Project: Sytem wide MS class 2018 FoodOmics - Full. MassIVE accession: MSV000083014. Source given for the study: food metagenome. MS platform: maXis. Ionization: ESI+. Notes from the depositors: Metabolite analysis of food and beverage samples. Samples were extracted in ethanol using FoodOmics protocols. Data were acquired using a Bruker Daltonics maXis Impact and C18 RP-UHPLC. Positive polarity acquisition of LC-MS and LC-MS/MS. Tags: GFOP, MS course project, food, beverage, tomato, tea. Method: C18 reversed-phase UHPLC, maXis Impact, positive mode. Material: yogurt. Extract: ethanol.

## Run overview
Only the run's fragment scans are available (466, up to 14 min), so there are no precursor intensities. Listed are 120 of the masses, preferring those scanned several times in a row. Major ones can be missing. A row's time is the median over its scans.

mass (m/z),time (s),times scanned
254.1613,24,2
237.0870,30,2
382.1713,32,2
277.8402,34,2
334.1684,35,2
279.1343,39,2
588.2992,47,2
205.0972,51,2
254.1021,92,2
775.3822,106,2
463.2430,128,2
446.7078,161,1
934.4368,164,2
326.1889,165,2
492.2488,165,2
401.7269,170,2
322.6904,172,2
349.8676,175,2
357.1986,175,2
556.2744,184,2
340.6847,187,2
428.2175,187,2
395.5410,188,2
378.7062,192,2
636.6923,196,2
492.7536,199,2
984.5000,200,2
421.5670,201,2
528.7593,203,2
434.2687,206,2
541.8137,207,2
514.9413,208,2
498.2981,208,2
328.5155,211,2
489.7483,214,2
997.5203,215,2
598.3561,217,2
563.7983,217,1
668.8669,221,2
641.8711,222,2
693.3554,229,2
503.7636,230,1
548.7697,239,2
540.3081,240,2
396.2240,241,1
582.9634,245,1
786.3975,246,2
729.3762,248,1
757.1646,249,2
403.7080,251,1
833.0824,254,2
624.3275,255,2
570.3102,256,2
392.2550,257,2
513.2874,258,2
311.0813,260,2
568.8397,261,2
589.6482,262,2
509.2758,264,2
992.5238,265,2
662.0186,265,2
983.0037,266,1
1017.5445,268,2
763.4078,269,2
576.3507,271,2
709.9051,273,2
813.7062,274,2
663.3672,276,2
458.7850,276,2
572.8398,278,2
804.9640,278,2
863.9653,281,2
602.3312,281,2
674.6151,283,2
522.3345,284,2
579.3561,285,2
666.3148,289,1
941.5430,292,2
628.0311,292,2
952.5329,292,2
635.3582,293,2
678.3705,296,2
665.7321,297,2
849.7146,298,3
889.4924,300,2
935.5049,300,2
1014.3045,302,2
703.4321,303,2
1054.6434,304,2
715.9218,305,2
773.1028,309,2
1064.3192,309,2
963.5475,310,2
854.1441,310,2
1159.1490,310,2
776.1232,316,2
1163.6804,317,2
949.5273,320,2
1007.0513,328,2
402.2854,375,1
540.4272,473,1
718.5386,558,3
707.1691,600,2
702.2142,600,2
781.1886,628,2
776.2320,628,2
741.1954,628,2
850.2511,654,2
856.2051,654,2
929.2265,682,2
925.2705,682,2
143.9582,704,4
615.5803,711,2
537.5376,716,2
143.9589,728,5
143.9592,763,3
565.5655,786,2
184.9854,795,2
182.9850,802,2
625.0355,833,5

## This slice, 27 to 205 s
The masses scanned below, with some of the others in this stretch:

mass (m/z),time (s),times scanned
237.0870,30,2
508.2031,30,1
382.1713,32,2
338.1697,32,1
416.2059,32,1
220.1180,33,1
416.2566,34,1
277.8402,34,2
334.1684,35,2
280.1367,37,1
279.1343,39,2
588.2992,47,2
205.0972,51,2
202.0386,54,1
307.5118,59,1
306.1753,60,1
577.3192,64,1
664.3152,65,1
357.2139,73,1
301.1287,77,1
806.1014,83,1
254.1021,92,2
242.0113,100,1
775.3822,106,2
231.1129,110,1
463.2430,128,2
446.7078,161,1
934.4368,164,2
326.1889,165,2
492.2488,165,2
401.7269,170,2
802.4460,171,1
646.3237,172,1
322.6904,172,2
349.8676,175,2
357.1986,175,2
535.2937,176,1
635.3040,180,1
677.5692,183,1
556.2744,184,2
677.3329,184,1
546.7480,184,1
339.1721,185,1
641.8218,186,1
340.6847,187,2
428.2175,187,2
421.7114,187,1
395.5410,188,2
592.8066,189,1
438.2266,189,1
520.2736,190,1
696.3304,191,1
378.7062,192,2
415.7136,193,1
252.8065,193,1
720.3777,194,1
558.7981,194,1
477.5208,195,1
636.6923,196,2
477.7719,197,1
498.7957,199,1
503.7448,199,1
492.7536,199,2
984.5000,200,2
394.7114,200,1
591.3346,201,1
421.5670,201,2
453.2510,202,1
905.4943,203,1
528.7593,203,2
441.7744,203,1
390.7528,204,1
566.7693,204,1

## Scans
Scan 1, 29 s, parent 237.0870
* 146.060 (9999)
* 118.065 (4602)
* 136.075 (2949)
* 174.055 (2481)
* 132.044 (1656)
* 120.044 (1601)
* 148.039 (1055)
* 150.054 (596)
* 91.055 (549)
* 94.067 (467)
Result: Formula C11H12N2O4, ion [M+H]+. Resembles Formylkynurenine (NC(CC(=O)c1ccccc1NC=O)C(=O)O) but not peak for peak; possibly an isomer.
Peaks: m/z 91.055 C7H7+ (C4H6N2O4 lost); m/z 118.065 C8H8N+ (C3H5NO4 lost); m/z 120.044 C7H6NO+ (C4H7NO3 lost); m/z 132.044 C8H6NO+ (C3H7NO3 lost); m/z 136.075 C8H10NO+ (C3H3NO3 lost); m/z 146.060 C9H8NO+ (C2H5NO3 lost); m/z 148.039 C8H6NO2+ (C3H7NO2 lost); m/z 174.055 C10H8NO2+ (CH5NO2 lost)

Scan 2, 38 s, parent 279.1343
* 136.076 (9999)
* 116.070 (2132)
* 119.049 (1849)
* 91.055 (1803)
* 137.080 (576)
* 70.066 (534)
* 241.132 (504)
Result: [M+H]+ of C14H18N2O4. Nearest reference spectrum tyrosyl-proline, NC(Cc1ccc(O)cc1)C(=O)N1CCCC1C(=O)O; the fit is partial, so an isomer is as likely.
Peaks: m/z 70.066 C4H8N+; m/z 91.055 C7H7+ (C7H12N2O4 lost); m/z 116.070 C5H10NO2+ (C9H9NO2 lost); m/z 119.049 C8H7O+ (C6H12N2O3 lost); m/z 136.076 C8H10NO+ (C6H9NO3 lost)

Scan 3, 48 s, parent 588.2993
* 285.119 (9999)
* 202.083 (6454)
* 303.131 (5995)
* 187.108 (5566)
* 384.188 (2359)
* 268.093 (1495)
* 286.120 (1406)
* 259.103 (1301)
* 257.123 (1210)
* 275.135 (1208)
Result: Likely formula C24H41N7O10 ([M+H]+, ion C24H42N7O10+). (p = 0.96).
Peaks: m/z 187.108 C8H15N2O3+; m/z 257.123 C9H21O8+; m/z 268.093 C11H14N3O5+; m/z 275.135 C10H19N4O5+; m/z 303.131 C11H19N4O6+

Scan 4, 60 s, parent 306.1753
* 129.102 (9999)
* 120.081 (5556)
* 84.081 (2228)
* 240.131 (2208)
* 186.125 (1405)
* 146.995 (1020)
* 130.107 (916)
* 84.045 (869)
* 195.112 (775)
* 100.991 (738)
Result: By mass alone: 84.081 C5H10N+. Often a marker: 84.081 (lysine or pipecolate immonium); isomers are possible. Formula: undetermined. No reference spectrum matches.

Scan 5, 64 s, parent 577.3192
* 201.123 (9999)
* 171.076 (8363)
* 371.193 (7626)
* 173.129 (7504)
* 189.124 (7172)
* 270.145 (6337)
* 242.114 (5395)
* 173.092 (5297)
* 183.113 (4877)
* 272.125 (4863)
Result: Likely CC(NC(=O)C(NC(=O)C(CO)NC(=O)C(NC(=O)C(N)C(C)C)C(C)O)C(C)O)C(=O)NC(C(=O)O)C(C)C or a close isomer (C24H44N6O10, [M+H]+). (p = 0.71). Likely class: Carboxylic acids and derivatives.
Peaks: m/z 171.076 C7H11N2O3+; m/z 173.092 C7H13N2O3+; m/z 173.129 C8H17N2O2+; m/z 183.113 C9H15N2O2+; m/z 189.124 C8H17N2O3+; m/z 201.123 C9H17N2O3+; m/z 242.114 C10H16N3O4+; m/z 270.145 C12H20N3O4+; m/z 272.125 C11H18N3O5+

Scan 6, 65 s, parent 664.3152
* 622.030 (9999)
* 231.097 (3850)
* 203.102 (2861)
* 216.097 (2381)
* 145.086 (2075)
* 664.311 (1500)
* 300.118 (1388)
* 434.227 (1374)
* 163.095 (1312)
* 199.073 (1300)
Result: Likely formula C26H45N7O13 ([M+H]+, ion C26H46N7O13+). (p = 0.89).
Peaks: m/z 145.086 C7H13O3+; m/z 199.073 C9H7N6+; m/z 203.102 C8H15N2O4+; m/z 216.097 C8H14N3O4+; m/z 231.097 C9H15N2O5+; m/z 300.118 C12H18N3O6+; m/z 664.311 C26H46N7O13+ (precursor)
Ranked candidates for C26H45N7O13 [M+H]+: CC(C)CC(NC(=O)C(CO)NC(=O)C(CCC(N)=O)NC(=O)C(CO)NC(=O)C(CCC(=O)O)NC(=O)C(N)C(C)O)C(=O)O (in silico), p=0.13; none of these, p=0.87

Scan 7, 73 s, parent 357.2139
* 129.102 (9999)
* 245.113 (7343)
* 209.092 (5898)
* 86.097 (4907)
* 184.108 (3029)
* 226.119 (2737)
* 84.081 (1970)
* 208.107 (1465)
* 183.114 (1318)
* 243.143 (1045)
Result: Best ion formula, uncertain: C16H29N4O5+. (p = 0.70).
Peaks: m/z 84.081 C5H10N+; m/z 86.097 C5H12N+; m/z 129.102 C6H13N2O+; m/z 183.114 C9H15N2O2+ (C7H14N2O3 lost); m/z 184.108 C8H14N3O2+ (C8H15NO3 lost); m/z 208.107 C10H14N3O2+ (C6H15NO3 lost); m/z 209.092 C10H13N2O3+ (C6H16N2O2 lost); m/z 226.119 C10H16N3O3+ (C6H13NO2 lost); m/z 245.113 C10H17N2O5+ (C6H12N2 lost)

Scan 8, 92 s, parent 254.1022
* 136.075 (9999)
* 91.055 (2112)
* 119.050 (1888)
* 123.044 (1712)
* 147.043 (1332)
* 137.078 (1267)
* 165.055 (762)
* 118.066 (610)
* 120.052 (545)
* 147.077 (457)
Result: [M+H]+ of C12H15NO5; best candidate, uncertain: N-Lactoyl-tyrosine (N-Lac-Tyr), CC(O)C(=O)NC(Cc1ccc(O)cc1)C(=O)O. (p = 0.67).
Peaks: m/z 91.055 C7H7+ (C5H9NO5 lost); m/z 118.066 C8H8N+ (C4H8O5 lost); m/z 119.050 C8H7O+ (C4H9NO4 lost); m/z 123.044 C7H7O2+ (C5H9NO3 lost); m/z 136.075 C8H10NO+ (C4H6O4 lost); m/z 147.043 C9H7O2+ (C3H9NO3 lost); m/z 165.055 C9H9O3+ (C3H7NO2 lost)
Ranked candidates for C12H15NO5 [M+H]+: N-Lactoyl-tyrosine (N-Lac-Tyr), CC(O)C(=O)NC(Cc1ccc(O)cc1)C(=O)O, p=0.67; none of these, p=0.33

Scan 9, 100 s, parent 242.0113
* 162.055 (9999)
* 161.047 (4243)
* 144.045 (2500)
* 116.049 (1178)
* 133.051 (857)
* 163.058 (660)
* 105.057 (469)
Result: Likely formula C9H7NO5S ([M+H]+, ion C9H8NO5S+). (p = 0.98).
Peaks: m/z 116.049 C8H6N+ (CH2O5S lost); m/z 144.045 C9H6NO+ (H2O4S lost); m/z 161.047 C9H7NO2+•; m/z 162.055 C9H8NO2+ (SO3 lost)
Ranked candidates for C9H7NO5S [M+H]+: (2-oxo-1H-quinolin-8-yl) hydrogen sulfate, O=c1ccc2cccc(OS(=O)(=O)O)c2[nH]1, p=0.24; (8-hydroxyquinolin-5-yl) hydrogen sulfate, O=S(=O)(O)Oc1ccc(O)c2ncccc12, p=0.10; 2,8-Quinolinediol 2-sulfate, O=S(=O)(O)Oc1ccc2cccc(O)c2n1, p=0.03; none of these, p=0.63

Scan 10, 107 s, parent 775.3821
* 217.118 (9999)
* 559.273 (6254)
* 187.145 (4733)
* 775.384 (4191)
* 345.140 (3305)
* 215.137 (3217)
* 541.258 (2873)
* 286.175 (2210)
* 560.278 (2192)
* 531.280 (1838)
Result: Likely formula C32H54N8O14 ([M+H]+, ion C32H55N8O14+). (p = 0.71).
Peaks: m/z 187.145 C9H19N2O2+; m/z 217.118 C9H17N2O4+; m/z 775.384 C32H55N8O14+ (precursor)

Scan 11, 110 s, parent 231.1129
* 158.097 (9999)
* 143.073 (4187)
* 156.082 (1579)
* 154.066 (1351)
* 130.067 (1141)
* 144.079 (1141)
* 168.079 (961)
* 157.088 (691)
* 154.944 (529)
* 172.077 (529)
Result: [M+H]+ of Tetrahydroharman-3-carboxylic acid (C13H14N2O2); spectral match. CC1NC(C(=O)O)Cc2c1[nH]c1ccccc21.
Peaks: m/z 143.073 C10H9N+•; m/z 154.066 C11H8N+ (C2H7NO2 lost); m/z 156.082 C11H10N+ (C2H5NO2 lost); m/z 158.097 C11H12N+ (C2H3NO2 lost)

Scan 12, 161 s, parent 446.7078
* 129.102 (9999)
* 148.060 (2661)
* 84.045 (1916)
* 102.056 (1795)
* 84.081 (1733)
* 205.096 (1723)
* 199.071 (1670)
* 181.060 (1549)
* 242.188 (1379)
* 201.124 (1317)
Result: By mass alone: 129.102 C6H13N2O+, 102.056 C4H8NO2+, 84.081 C5H10N+, 84.045 C4H6NO+. Often a marker: 84.081 (lysine or pipecolate immonium), 84.045 (glutamate or glutamine fragment); isomers are possible. Formula: undetermined. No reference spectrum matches.

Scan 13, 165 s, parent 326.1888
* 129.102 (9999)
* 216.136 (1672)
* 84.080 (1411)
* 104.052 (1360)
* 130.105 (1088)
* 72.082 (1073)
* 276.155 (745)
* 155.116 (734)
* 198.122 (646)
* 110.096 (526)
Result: By mass alone: 110.096 C7H12N+, 84.080 C5H10N+. Formula: undetermined. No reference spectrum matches.

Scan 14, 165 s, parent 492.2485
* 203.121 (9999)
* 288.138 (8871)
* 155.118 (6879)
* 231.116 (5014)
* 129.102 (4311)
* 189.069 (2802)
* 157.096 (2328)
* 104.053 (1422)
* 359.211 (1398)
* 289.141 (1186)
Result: Likely formula C20H37N5O7S ([M+H]+, ion C20H38N5O7S+). (p = 0.99). Likely class: Polypeptides.
Peaks: m/z 104.053 C4H10NS+; m/z 129.102 C6H13N2O+; m/z 155.118 C8H15N2O+; m/z 203.121 C9H19N2OS+; m/z 288.138 C12H22N3O3S+; m/z 359.211 C16H31N4O3S+ (C4H7NO4 lost)
Ranked candidates for C20H37N5O7S [M+H]+: CSCCC(NC(=O)C(N)C(C)C)C(=O)NCC(=O)NC(C(=O)NC(CO)C(=O)O)C(C)C (in silico), p=0.15; none of these, p=0.85

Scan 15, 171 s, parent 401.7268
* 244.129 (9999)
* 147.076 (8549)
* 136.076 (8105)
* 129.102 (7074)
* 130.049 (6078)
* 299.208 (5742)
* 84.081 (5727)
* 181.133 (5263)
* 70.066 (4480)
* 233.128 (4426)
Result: By mass alone: 147.076 C5H11N2O3+, 130.049 C5H8NO3+, 84.081 C5H10N+. Often a marker: 84.081 (lysine or pipecolate immonium); isomers are possible. Formula: undetermined. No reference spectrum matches.

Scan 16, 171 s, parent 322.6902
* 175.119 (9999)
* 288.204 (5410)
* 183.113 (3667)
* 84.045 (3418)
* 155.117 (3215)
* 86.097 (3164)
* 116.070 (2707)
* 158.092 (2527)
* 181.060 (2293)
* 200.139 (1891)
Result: By mass alone: 116.070 C5H10NO2+, 86.097 C5H12N+, 84.045 C4H6NO+. Often a marker: 86.097 (leucine or isoleucine immonium), 84.045 (glutamate or glutamine fragment); isomers are possible. Formula: undetermined. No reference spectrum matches.

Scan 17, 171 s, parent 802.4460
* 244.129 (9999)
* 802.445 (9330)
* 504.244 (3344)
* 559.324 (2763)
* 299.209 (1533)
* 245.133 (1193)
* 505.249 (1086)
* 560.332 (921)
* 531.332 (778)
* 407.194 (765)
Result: Tentatively CC(NC(=O)C(N)CCCCN)C(=O)NC(C(=O)N1CCCC1C(=O)NC(Cc1ccc(O)cc1)C(=O)N1CCCC1C(=O)NC(CCC(N)=O)C(=O)O)C(C)C or a related isomer (C38H59N9O10, [M+H]+). (p = 0.52).
Peaks: m/z 299.209 C14H27N4O3+; m/z 802.445 C38H60N9O10+ (precursor)

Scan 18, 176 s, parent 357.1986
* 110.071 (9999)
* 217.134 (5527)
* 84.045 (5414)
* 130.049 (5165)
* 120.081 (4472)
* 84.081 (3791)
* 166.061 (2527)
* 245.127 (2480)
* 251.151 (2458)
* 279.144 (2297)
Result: By mass alone: 130.049 C5H8NO3+, 120.081 C8H10N+, 84.081 C5H10N+, 84.045 C4H6NO+. Often a marker: 120.081 (phenylalanine immonium), 84.081 (lysine or pipecolate immonium), 84.045 (glutamate or glutamine fragment); isomers are possible. Formula: undetermined. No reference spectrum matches.

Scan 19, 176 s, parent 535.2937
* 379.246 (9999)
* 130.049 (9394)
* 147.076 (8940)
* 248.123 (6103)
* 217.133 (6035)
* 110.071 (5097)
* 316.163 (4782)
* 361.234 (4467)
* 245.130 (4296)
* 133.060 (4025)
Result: By mass alone: 147.076 C5H11N2O3+, 130.049 C5H8NO3+, 110.071 C5H8N3+. Often a marker: 110.071 (histidine immonium); isomers are possible. Formula: undetermined. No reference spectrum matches.

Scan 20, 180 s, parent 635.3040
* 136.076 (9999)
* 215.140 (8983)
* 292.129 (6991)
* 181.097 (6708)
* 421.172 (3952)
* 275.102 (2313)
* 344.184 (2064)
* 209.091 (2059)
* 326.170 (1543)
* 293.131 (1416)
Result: Likely formula C29H42N6O10 ([M+H]+, ion C29H43N6O10+). (p = 0.98).
Peaks: m/z 136.076 C8H10NO+; m/z 181.097 C9H13N2O2+; m/z 215.140 C10H19N2O3+; m/z 275.102 C14H15N2O4+; m/z 292.129 C14H18N3O4+; m/z 326.170 C15H24N3O5+; m/z 421.172 C19H25N4O7+
Ranked candidates for C29H42N6O10 [M+H]+: CC(C)C(NC(=O)C1CCCN1C(=O)C(CCC(=O)O)NC(=O)C(CCC(N)=O)NC(=O)C(N)Cc1ccc(O)cc1)C(=O)O (in silico), p=0.23; none of these, p=0.77

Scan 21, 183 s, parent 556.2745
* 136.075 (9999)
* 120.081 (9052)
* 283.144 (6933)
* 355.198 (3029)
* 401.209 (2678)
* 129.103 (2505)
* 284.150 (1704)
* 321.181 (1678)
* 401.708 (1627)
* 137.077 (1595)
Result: Likely formula C28H37N5O7 ([M+H]+, ion C28H38N5O7+). (p = 0.78).
Peaks: m/z 120.081 C8H10N+; m/z 129.103 C6H13N2O+; m/z 136.075 C8H10NO+; m/z 283.144 C17H19N2O2+; m/z 321.181 C17H25N2O4+; m/z 355.198 C16H27N4O5+; m/z 401.209 C22H29N2O5+ (C6H9N3O2 lost)

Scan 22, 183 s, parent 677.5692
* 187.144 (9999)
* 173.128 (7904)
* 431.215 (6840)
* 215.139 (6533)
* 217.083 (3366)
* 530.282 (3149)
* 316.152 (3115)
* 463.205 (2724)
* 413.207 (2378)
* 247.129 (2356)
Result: Formula: undetermined. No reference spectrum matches.

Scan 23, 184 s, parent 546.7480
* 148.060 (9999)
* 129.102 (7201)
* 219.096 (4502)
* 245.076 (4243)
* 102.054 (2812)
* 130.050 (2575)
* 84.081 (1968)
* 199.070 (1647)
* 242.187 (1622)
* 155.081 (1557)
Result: By mass alone: 130.050 C5H8NO3+, 84.081 C5H10N+. Often a marker: 84.081 (lysine or pipecolate immonium); isomers are possible. Formula: undetermined. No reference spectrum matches.

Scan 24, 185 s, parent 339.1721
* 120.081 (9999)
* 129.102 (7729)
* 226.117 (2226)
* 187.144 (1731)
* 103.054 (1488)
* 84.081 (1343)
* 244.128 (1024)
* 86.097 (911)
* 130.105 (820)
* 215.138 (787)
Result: By mass alone: 120.081 C8H10N+, 103.054 C8H7+, 86.097 C5H12N+, 84.081 C5H10N+. Often a marker: 120.081 (phenylalanine immonium); isomers are possible. Formula: undetermined. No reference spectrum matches.

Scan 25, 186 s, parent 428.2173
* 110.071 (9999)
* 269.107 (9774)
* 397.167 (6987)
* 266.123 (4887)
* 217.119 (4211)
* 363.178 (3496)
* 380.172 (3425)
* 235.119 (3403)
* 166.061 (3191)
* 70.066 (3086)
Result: By mass alone: 70.066 C4H8N+. Often a marker: 70.066 (proline immonium); isomers are possible. Formula: undetermined. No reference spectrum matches.

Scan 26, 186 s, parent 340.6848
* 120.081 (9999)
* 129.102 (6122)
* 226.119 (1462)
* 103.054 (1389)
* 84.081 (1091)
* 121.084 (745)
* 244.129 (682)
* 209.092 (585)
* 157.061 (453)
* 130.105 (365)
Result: By mass alone: 120.081 C8H10N+, 103.054 C8H7+, 84.081 C5H10N+. Often a marker: 120.081 (phenylalanine immonium); isomers are possible. Formula: undetermined. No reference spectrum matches.

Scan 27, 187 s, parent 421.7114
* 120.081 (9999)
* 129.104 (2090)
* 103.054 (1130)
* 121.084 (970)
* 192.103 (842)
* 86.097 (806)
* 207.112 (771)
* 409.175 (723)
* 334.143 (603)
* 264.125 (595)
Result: By mass alone: 120.081 C8H10N+, 103.054 C8H7+, 86.097 C5H12N+. Often a marker: 120.081 (phenylalanine immonium); isomers are possible. Formula: undetermined. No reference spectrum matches.

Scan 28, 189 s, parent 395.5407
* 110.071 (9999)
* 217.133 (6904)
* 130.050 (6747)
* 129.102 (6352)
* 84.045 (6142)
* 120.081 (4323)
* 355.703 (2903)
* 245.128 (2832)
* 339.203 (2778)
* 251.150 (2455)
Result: By mass alone: 130.050 C5H8NO3+, 120.081 C8H10N+, 84.045 C4H6NO+. Often a marker: 120.081 (phenylalanine immonium), 84.045 (glutamate or glutamine fragment); isomers are possible. Formula: undetermined. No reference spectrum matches.

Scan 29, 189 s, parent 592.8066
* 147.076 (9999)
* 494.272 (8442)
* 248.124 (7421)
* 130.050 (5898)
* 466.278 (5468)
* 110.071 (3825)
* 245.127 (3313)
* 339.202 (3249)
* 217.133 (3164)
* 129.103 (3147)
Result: By mass alone: 147.076 C5H11N2O3+, 130.050 C5H8NO3+, 129.103 C6H13N2O+, 110.071 C5H8N3+. Often a marker: 110.071 (histidine immonium); isomers are possible. Formula: undetermined. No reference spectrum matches.

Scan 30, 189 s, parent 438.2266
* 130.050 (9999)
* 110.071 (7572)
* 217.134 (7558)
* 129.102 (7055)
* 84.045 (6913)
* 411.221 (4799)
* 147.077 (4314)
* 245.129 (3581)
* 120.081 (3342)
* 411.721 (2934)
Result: By mass alone: 130.050 C5H8NO3+, 120.081 C8H10N+, 110.071 C5H8N3+, 84.045 C4H6NO+. Often a marker: 120.081 (phenylalanine immonium), 110.071 (histidine immonium), 84.045 (glutamate or glutamine fragment); isomers are possible. Formula: undetermined. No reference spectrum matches.

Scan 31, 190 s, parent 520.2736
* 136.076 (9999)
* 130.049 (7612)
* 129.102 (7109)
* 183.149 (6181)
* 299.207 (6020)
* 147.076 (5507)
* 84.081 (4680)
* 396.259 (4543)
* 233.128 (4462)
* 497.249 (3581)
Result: By mass alone: 147.076 C5H11N2O3+, 130.049 C5H8NO3+, 84.081 C5H10N+. Often a marker: 84.081 (lysine or pipecolate immonium); isomers are possible. Formula: undetermined. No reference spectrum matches.

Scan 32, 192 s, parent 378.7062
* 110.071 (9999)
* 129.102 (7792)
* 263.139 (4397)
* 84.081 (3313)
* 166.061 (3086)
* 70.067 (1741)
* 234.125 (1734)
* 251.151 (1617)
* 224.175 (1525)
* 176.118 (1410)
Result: By mass alone: 129.102 C6H13N2O+, 110.071 C5H8N3+, 84.081 C5H10N+. Often a marker: 110.071 (histidine immonium), 84.081 (lysine or pipecolate immonium); isomers are possible. Formula: undetermined. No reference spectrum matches.

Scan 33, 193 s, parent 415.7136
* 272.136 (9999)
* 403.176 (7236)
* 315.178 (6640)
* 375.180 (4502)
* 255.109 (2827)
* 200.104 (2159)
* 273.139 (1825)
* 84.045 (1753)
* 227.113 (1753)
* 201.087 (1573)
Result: By mass alone: 84.045 C4H6NO+. Often a marker: 84.045 (glutamate or glutamine fragment); isomers are possible. Formula: undetermined. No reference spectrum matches.

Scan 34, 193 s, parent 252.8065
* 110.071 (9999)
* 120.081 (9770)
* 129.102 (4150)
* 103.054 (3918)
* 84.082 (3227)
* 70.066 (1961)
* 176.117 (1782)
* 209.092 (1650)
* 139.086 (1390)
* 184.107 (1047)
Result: Formula: undetermined. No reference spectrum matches.

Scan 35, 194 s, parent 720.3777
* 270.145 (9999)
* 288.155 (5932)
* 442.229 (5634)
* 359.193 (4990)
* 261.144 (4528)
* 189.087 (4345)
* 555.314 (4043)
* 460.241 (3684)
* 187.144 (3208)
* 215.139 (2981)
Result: Likely formula C30H53N7O13 ([M+H]+, ion C30H54N7O13+). (p = 0.80).
Peaks: m/z 187.144 C9H19N2O2+; m/z 189.087 C7H13N2O4+; m/z 215.139 C10H19N2O3+; m/z 261.144 C11H21N2O5+; m/z 288.155 C12H22N3O5+; m/z 359.193 C15H27N4O6+

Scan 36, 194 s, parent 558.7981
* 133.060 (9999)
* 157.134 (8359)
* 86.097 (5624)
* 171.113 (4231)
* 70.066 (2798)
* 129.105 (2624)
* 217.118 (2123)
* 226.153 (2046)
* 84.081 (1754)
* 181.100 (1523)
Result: By mass alone: 157.134 C8H17N2O+, 86.097 C5H12N+, 84.081 C5H10N+, 70.066 C4H8N+. Often a marker: 86.097 (leucine or isoleucine immonium), 84.081 (lysine or pipecolate immonium), 70.066 (proline immonium); isomers are possible. Formula: undetermined. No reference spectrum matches.

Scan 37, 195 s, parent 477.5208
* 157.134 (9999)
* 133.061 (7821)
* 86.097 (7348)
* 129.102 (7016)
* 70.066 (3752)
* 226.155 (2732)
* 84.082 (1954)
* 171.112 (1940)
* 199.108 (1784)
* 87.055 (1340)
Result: By mass alone: 87.055 C3H7N2O+, 86.097 C5H12N+, 84.082 C5H10N+. Often a marker: 86.097 (leucine or isoleucine immonium), 84.082 (lysine or pipecolate immonium); isomers are possible. Formula: undetermined. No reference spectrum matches.

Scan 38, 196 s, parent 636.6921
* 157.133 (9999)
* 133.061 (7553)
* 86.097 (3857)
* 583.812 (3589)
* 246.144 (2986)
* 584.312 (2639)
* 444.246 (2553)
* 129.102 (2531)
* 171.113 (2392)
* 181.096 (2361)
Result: By mass alone: 129.102 C6H13N2O+, 86.097 C5H12N+. Often a marker: 86.097 (leucine or isoleucine immonium); isomers are possible. Formula: undetermined. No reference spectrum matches.

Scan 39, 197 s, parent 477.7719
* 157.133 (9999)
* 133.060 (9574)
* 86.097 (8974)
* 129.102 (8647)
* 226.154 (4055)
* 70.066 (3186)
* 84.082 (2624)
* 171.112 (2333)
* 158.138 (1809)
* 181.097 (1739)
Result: By mass alone: 86.097 C5H12N+, 84.082 C5H10N+, 70.066 C4H8N+. Often a marker: 86.097 (leucine or isoleucine immonium), 84.082 (lysine or pipecolate immonium), 70.066 (proline immonium); isomers are possible. Formula: undetermined. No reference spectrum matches.

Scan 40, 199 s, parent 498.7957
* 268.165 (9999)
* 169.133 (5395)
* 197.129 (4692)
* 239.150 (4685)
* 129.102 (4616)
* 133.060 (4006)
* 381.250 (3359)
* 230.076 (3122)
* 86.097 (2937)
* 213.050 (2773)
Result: By mass alone: 86.097 C5H12N+. Often a marker: 86.097 (leucine or isoleucine immonium); isomers are possible. Formula: undetermined. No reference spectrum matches.

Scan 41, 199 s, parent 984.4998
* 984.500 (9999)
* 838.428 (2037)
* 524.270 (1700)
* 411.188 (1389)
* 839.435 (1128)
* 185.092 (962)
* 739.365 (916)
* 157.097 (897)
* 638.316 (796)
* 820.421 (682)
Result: By mass alone: 157.097 C7H13N2O2+. Formula: undetermined. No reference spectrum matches.

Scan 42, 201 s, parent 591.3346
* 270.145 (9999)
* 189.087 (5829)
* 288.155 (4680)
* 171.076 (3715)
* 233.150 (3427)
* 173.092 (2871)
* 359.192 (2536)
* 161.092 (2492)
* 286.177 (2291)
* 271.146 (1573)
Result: Likely formula C25H46N6O10 ([M+H]+, ion C25H47N6O10+). (p = 0.98). Likely class: Carboxylic acids and derivatives.
Peaks: m/z 161.092 C6H13N2O3+; m/z 171.076 C7H11N2O3+; m/z 173.092 C7H13N2O3+; m/z 189.087 C7H13N2O4+; m/z 233.150 C10H21N2O4+; m/z 270.145 C12H20N3O4+; m/z 286.177 C13H24N3O4+; m/z 288.155 C12H22N3O5+

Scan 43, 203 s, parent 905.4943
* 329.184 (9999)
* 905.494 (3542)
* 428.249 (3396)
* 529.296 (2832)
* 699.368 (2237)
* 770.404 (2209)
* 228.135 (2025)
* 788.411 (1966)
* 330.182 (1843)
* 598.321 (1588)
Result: Likely formula C38H68N10O15 ([M+H]+, ion C38H69N10O15+). (p = 0.93).
Peaks: m/z 228.135 C10H18N3O3+; m/z 330.182 C18H24N3O3+; m/z 788.411 C37H56N8O11+•; m/z 905.494 C38H69N10O15+ (precursor)
Ranked candidates for C38H68N10O15 [M+H]+: CC(NC(=O)C(NC(=O)C(CO)NC(=O)C(NC(=O)C(NC(=O)C(CCC(N)=O)NC(=O)C(NC(=O)C(N)C(C)O)C(C)C)C(C)C)C(C)O)C(C)O)C(=O)NC(C(=O)O)C(C)C, p=0.10; CC(C)CC(NC(=O)C(N)CO)C(=O)NC(CCC(N)=O)C(=O)NC(C(=O)NC(C(=O)NC(CO)C(=O)NC(C(=O)NC(C)C(=O)NC(C(=O)O)C(C)C)C(C)O)C(C)O)C(C)C (in silico), p=0.04; none of these, p=0.86

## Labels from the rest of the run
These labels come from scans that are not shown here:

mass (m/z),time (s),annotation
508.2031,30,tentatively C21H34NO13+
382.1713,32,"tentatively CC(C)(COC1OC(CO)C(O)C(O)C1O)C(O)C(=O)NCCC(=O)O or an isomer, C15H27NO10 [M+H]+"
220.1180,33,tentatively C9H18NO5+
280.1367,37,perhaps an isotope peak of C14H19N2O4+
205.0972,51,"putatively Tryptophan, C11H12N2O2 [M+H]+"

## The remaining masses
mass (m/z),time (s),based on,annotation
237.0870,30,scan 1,"tentatively Formylkynurenine or an isomer, C11H12N2O4 [M+H]+"
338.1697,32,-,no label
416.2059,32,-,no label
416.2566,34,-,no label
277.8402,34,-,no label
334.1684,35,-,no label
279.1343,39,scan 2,"tentatively tyrosyl-proline or an isomer, C14H18N2O4 [M+H]+"
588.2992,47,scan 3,probably C24H41N7O10 [M+H]+
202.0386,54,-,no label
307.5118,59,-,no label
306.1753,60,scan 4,no label
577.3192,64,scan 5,"likely CC(NC(=O)C(NC(=O)C(CO)NC(=O)C(NC(=O)C(N)C(C)C)C(C)O)C(C)O)C(=O)NC(C(=O)O)C(C)C or an isomer, C24H44N6O10 [M+H]+"
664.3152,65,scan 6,probably C26H45N7O13 [M+H]+
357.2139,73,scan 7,tentatively C16H29N4O5+
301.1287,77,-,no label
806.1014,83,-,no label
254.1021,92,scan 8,"tentatively N-Lactoyl-tyrosine (N-Lac-Tyr), C12H15NO5 [M+H]+"
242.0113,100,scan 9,probably C9H7NO5S [M+H]+
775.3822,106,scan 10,probably C32H54N8O14 [M+H]+
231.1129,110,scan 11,"putatively Tetrahydroharman-3-carboxylic acid, C13H14N2O2 [M+H]+"
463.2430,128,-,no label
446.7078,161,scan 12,no label
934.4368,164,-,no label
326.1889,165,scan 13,no label
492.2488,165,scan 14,probably C20H37N5O7S [M+H]+
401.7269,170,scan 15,no label
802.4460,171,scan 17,"tentatively CC(NC(=O)C(N)CCCCN)C(=O)NC(C(=O)N1CCCC1C(=O)NC(Cc1ccc(O)cc1)C(=O)N1CCCC1C(=O)NC(CCC(N)=O)C(=O)O)C(C)C or an isomer, C38H59N9O10 [M+H]+"
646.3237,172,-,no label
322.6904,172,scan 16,no label
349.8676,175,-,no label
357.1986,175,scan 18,no label
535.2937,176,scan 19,no label
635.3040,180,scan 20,probably C29H42N6O10 [M+H]+
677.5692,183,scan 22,no label
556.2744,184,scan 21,probably C28H37N5O7 [M+H]+
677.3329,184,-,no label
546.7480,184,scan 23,no label
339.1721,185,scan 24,no label
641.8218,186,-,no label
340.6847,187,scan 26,no label
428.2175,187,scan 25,no label
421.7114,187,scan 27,no label
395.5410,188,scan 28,no label
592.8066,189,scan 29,no label
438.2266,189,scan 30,no label
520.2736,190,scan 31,no label
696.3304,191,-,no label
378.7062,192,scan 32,no label
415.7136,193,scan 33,no label
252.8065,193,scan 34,no label
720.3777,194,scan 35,probably C30H53N7O13 [M+H]+
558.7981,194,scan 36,no label
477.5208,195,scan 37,no label
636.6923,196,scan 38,no label
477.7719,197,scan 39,no label
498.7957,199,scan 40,no label
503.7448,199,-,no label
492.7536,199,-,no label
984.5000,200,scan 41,no label
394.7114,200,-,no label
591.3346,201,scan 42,probably C25H46N6O10 [M+H]+
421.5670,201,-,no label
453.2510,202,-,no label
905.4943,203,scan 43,probably C38H68N10O15 [M+H]+
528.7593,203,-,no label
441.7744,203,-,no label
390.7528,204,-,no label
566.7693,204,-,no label